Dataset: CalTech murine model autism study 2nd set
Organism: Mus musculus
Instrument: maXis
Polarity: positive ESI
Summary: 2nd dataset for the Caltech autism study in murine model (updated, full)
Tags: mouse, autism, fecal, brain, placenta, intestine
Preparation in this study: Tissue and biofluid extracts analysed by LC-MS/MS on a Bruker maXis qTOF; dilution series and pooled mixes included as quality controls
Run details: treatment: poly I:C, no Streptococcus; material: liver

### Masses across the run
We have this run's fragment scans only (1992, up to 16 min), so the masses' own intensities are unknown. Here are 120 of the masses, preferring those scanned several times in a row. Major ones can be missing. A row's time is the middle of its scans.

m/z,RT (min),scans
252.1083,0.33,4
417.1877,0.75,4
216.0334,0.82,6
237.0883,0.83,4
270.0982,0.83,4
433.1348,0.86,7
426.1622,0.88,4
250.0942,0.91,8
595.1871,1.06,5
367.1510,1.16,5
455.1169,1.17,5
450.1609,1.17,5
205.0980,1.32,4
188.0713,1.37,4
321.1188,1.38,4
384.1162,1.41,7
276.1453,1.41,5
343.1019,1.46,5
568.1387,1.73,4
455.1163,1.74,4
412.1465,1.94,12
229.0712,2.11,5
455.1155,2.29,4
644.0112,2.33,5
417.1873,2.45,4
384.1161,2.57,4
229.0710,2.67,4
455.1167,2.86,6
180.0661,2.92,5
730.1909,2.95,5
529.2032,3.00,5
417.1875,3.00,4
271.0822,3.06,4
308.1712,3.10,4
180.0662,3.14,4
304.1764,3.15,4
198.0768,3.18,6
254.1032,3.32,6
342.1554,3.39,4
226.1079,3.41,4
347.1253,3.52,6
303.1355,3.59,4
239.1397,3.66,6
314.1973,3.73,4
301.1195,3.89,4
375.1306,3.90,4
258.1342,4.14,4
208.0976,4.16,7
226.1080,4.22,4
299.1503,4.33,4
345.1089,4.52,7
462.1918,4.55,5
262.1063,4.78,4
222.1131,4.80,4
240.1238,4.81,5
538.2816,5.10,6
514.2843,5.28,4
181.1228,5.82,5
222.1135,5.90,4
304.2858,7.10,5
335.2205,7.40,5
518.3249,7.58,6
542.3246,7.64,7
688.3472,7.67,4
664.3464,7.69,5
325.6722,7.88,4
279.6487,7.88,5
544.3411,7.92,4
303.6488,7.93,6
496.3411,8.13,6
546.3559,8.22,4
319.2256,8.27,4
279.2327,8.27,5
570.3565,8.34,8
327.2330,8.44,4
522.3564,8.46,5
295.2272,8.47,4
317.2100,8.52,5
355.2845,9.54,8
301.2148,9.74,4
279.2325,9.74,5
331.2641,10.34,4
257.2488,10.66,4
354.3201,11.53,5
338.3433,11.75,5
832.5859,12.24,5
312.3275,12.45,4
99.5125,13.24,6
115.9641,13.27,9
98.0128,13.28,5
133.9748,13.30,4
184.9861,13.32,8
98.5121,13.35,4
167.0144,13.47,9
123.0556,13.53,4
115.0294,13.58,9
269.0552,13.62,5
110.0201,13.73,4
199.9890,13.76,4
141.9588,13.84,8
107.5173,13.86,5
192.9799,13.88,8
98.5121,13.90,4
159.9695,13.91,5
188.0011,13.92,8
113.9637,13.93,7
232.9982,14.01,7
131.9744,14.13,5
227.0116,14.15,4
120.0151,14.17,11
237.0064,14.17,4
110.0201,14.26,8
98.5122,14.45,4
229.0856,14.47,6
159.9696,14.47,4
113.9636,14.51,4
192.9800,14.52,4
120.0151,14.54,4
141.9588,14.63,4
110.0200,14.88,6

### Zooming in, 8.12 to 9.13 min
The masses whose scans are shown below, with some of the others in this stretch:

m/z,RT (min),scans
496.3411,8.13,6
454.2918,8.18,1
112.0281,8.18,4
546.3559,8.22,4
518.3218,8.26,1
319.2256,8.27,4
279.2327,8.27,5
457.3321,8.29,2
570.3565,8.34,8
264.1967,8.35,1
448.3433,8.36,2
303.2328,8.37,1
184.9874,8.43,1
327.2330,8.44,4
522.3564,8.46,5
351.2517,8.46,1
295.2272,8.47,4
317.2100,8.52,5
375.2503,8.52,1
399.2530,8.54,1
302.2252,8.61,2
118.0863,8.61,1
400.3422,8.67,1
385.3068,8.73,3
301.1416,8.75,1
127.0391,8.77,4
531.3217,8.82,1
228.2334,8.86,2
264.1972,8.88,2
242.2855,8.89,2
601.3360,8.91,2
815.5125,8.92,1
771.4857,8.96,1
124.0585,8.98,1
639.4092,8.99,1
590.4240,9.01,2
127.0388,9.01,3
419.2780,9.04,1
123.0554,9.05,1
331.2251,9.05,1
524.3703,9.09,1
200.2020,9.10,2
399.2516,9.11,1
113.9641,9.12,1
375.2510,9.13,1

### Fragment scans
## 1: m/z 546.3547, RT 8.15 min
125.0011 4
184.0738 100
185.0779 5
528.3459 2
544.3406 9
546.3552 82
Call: Ion C28H53NO7P+, likely [M+H]+ of C28H52NO7P; structure open. (p = 0.80).
Peaks:
- m/z 546.3552 C28H53NO7P+ precursor
- m/z 184.0738 C5H15NO4P+

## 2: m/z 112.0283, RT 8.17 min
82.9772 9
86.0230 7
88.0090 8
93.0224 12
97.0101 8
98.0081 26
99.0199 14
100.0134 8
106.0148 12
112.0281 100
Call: Not annotated.

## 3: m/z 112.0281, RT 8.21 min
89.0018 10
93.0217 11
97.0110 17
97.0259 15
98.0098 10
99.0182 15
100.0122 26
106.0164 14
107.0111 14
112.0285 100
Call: Not annotated.

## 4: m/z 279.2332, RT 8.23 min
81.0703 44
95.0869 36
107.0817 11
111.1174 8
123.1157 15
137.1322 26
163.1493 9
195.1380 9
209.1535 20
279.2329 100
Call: Composition C18H31O2+; not identified further. (p = 1.00). Class: Fatty Acyls.
Peaks:
- m/z 279.2329 C18H31O2+ precursor
- m/z 209.1535 C13H21O2+ (loss of C5H10)
- m/z 195.1380 C12H19O2+ (loss of C6H12)
- m/z 163.1493 C12H19+
- m/z 137.1322 C10H17+
- m/z 111.1174 C8H15+
- m/z 81.0703 C6H9+

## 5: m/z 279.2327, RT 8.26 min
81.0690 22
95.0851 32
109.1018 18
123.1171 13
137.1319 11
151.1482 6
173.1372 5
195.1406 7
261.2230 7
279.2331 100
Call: Likely the lipid FA 18:3 (C18H30O2, [M+H]+). (p = 0.81).
Peaks:
- m/z 279.2331 C18H31O2+ precursor
- m/z 261.2230 C18H29O+ (loss of H2O)
- m/z 151.1482 C11H19+
- m/z 137.1319 C10H17+
- m/z 123.1171 C9H15+
- m/z 109.1018 C8H13+
- m/z 95.0851 C7H11+

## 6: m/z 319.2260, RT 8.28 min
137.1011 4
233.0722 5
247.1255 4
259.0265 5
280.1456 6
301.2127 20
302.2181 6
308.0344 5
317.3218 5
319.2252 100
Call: Composition C18H32NaO3+; not identified further. This ion alone may not settle the call.

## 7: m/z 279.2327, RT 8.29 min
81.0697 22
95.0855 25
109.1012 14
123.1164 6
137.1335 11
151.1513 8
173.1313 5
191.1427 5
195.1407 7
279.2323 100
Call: Composition C18H31O2+; not identified further. (p = 1.00). Class: Fatty Acyls.
Peaks:
- m/z 279.2323 C18H31O2+ precursor
- m/z 191.1427 C13H19O+ (loss of C5H12O)
- m/z 137.1335 C10H17+
- m/z 123.1164 C9H15+
- m/z 109.1012 C8H13+
- m/z 95.0855 C7H11+
- m/z 81.0697 C6H9+

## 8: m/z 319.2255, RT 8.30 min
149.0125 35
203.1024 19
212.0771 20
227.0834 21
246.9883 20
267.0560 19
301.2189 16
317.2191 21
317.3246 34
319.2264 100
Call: Best ion formula, uncertain: C18H32NaO3+. This ion alone may not settle the call. Much of the strong signal is not assigned to this ion.

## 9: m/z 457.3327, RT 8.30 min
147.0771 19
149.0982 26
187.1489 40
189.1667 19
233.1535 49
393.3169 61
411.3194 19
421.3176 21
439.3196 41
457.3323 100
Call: Composition C29H45O4+; not identified further.

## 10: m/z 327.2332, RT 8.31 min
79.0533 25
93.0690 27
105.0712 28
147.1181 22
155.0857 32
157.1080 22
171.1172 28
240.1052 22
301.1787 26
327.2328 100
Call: Best ion formula, uncertain: C22H31O2+.

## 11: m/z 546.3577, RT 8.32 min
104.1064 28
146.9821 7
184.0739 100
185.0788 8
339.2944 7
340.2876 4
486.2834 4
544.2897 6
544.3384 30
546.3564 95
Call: A weak lead: LPC 20:3, C28H52NO7P, [M+H]+. (p = 0.58).
Peaks:
- m/z 546.3564 C28H53NO7P+ precursor
- m/z 184.0739 C5H15NO4P+
- m/z 104.1064 C5H14NO+

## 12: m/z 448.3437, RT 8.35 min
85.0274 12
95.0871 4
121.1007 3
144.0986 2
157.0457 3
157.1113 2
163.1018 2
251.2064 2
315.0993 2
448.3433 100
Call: Best ion formula, uncertain: C27H46NO4+.

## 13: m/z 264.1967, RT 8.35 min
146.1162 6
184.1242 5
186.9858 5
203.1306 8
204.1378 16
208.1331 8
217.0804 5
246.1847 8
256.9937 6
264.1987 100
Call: Losses from the precursor: C4H8 to 208.1331. Ranked ion formulas (unconfirmed): C16H26NO2+ 0.88. The first would be C16H25NO2 as [M+H]+. If C16H26NO2+: assigned ions: 246.1847 C16H24NO+, 208.1331 C12H18NO2+, 204.1378 C13H18NO+.

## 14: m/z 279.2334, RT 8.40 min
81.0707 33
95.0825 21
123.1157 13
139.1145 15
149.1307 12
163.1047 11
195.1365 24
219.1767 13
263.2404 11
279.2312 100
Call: Best ion formula, uncertain: C18H31O2+.

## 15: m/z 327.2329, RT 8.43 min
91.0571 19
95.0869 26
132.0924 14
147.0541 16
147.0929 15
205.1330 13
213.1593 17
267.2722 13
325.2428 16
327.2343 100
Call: Best ion formula, uncertain: C22H31O2+. A better scan would help confirm this.

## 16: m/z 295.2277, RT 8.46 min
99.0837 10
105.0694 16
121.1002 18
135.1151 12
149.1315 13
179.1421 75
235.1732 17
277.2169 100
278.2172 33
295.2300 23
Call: Composition C18H31O3+; not identified further. A better scan would help confirm this.

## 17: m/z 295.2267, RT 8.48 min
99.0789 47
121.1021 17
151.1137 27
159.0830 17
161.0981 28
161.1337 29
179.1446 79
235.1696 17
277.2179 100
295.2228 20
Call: Ion C18H31O3+, likely [M+H]+ of C18H30O3; structure open.

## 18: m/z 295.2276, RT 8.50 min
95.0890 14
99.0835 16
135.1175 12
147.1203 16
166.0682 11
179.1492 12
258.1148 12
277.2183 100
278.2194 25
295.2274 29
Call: Composition C18H31O3+; not identified further.

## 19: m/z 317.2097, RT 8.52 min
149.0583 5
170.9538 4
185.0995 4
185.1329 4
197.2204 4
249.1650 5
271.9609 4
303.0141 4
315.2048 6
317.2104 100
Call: Elutes with scan 17, and together they fit one molecule, C18H30O3, as [M+H]+ there and [M+Na]+ here. That would make the ion C18H30NaO3+.

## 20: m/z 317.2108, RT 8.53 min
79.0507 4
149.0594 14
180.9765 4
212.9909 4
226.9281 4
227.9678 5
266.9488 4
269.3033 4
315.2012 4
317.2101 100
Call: Comes out with scan 17, and together they fit one molecule, C18H30O3, as [M+H]+ there and [M+Na]+ here. So this ion is probably C18H30NaO3+.

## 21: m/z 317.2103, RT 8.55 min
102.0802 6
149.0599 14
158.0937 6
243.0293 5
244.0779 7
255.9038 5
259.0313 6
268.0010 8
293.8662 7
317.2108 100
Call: Elutes with scan 17, and together they fit one molecule, C18H30O3, as [M+H]+ there and [M+Na]+ here. So this ion is probably C18H30NaO3+.

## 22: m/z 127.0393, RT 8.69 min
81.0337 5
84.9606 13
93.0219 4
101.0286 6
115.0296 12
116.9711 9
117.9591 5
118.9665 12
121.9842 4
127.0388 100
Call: Best ion formula, uncertain: C6H7O3+.

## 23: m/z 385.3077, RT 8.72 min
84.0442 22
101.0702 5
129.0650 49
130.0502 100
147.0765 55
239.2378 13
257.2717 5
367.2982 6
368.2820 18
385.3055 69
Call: [M+H]+ of C21H40N2O4; probably Gln-C16:0, CCCCCCCCCCCCCCCC(=O)NC(CCC(N)=O)C(=O)O or a near isomer. (p = 0.85).
Peaks:
- m/z 368.2820 C21H38NO4+ (loss of NH3)
- m/z 367.2982 C21H39N2O3+ (loss of H2O)
- m/z 239.2378 C16H31O+
- m/z 147.0765 C5H11N2O3+
- m/z 130.0502 C5H8NO3+
- m/z 101.0702 C4H9N2O+
- m/z 84.0442 C4H6NO+

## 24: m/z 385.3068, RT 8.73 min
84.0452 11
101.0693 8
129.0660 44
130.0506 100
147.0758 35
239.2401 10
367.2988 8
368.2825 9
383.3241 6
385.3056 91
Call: [M+H]+ of C21H40N2O4; probably Gln-C16:0, CCCCCCCCCCCCCCCC(=O)NC(CCC(N)=O)C(=O)O or a near isomer. (p = 0.84).
Peaks:
- m/z 385.3056 C21H41N2O4+ precursor
- m/z 368.2825 C21H38NO4+ (loss of NH3)
- m/z 147.0758 C5H11N2O3+
- m/z 130.0506 C5H8NO3+
- m/z 129.0660 C5H9N2O2+
- m/z 84.0452 C4H6NO+

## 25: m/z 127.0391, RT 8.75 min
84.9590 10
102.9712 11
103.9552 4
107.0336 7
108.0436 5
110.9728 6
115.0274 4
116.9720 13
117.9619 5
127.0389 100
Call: Best ion formula, uncertain: C6H7O3+. A better scan would help confirm this.

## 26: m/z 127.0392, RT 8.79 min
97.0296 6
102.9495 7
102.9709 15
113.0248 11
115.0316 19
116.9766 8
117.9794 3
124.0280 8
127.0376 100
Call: Losses from the precursor: CH2O to 97.0296. Small ions: 97.0296 C5H5O2+.

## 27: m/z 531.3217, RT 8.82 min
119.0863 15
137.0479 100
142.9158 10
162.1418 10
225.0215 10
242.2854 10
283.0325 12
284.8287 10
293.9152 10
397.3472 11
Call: Small ions: 119.0863 C9H11+.

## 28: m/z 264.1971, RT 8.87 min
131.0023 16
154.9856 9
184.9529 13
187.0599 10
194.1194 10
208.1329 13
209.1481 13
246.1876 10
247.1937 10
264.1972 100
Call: Best ion formula, uncertain: C16H26NO2+.

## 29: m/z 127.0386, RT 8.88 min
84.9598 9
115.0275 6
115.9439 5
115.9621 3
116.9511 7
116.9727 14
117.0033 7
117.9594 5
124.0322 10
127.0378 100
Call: Best ion formula, uncertain: C6H7O3+. A better scan would help confirm this.

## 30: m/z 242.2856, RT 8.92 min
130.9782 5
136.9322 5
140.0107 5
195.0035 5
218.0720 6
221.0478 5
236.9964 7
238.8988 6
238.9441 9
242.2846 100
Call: Best ion formula, uncertain: C16H36N+. A better scan would help confirm this.

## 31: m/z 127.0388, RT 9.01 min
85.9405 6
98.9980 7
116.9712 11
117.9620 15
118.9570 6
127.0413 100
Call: Likely inorganic or metal-containing ion. A better scan would help confirm this. (p = 0.65)

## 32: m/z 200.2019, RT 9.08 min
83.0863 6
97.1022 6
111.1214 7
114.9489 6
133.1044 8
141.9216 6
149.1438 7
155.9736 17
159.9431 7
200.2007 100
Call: Best ion formula, uncertain: C12H26NO+.

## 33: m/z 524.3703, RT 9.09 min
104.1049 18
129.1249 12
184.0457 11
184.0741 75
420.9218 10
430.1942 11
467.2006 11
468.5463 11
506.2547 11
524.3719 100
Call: Best ion formula, uncertain: C26H55NO7P+.

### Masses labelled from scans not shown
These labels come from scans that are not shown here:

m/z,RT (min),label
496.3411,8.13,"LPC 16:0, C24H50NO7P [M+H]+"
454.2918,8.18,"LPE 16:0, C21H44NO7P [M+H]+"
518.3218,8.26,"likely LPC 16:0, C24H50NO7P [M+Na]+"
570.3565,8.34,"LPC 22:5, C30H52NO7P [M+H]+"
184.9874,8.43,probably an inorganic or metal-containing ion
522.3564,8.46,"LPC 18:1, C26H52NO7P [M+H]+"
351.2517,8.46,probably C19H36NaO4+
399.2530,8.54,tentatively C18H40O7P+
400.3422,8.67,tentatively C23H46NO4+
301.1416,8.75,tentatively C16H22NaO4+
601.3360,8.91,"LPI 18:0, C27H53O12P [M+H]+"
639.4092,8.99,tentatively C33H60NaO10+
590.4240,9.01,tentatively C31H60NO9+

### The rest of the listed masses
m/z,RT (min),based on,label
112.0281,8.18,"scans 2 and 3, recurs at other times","not assigned (perhaps background, or a peak's tail)"
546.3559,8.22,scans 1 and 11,"tentatively LPC 20:3, C28H52NO7P [M+H]+"
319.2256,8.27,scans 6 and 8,probably C18H32NaO3+
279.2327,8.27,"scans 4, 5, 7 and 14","likely FA 18:3, C18H30O2 [M+H]+"
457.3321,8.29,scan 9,probably C29H45O4+
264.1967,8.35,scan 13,not assigned
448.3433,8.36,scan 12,tentatively C27H46NO4+
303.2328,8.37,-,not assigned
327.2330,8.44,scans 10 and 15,tentatively C22H31O2+
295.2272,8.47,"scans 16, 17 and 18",probably C18H30O3 [M+H]+
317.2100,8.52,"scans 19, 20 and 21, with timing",probably [M+Na]+ of the molecule that gives 295.2272 (C18H30O3)
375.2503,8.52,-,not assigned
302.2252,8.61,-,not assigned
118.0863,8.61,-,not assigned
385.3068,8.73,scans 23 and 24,"likely Gln-C16:0 or an isomer, C21H40N2O4 [M+H]+"
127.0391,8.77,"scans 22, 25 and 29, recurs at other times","tentatively C6H7O3+ (perhaps background, or a peak's tail)"
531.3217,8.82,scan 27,not assigned
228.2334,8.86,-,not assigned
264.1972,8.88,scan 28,tentatively C16H26NO2+
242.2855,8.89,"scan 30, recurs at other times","tentatively C16H36N+ (perhaps background, or a peak's tail)"
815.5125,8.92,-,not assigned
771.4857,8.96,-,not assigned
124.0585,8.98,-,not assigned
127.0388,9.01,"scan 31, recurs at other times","probably an inorganic or metal-containing ion (perhaps background, or a peak's tail)"
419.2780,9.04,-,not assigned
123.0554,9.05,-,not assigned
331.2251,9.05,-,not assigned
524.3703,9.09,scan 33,tentatively C26H55NO7P+
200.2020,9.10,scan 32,tentatively C12H26NO+
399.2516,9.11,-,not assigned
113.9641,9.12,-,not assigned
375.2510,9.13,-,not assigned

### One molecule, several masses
- At 8.47 min, 2 masses probably come from one molecule, C18H30O3: 295.2272 [M+H]+ and 317.2100 [M+Na]+.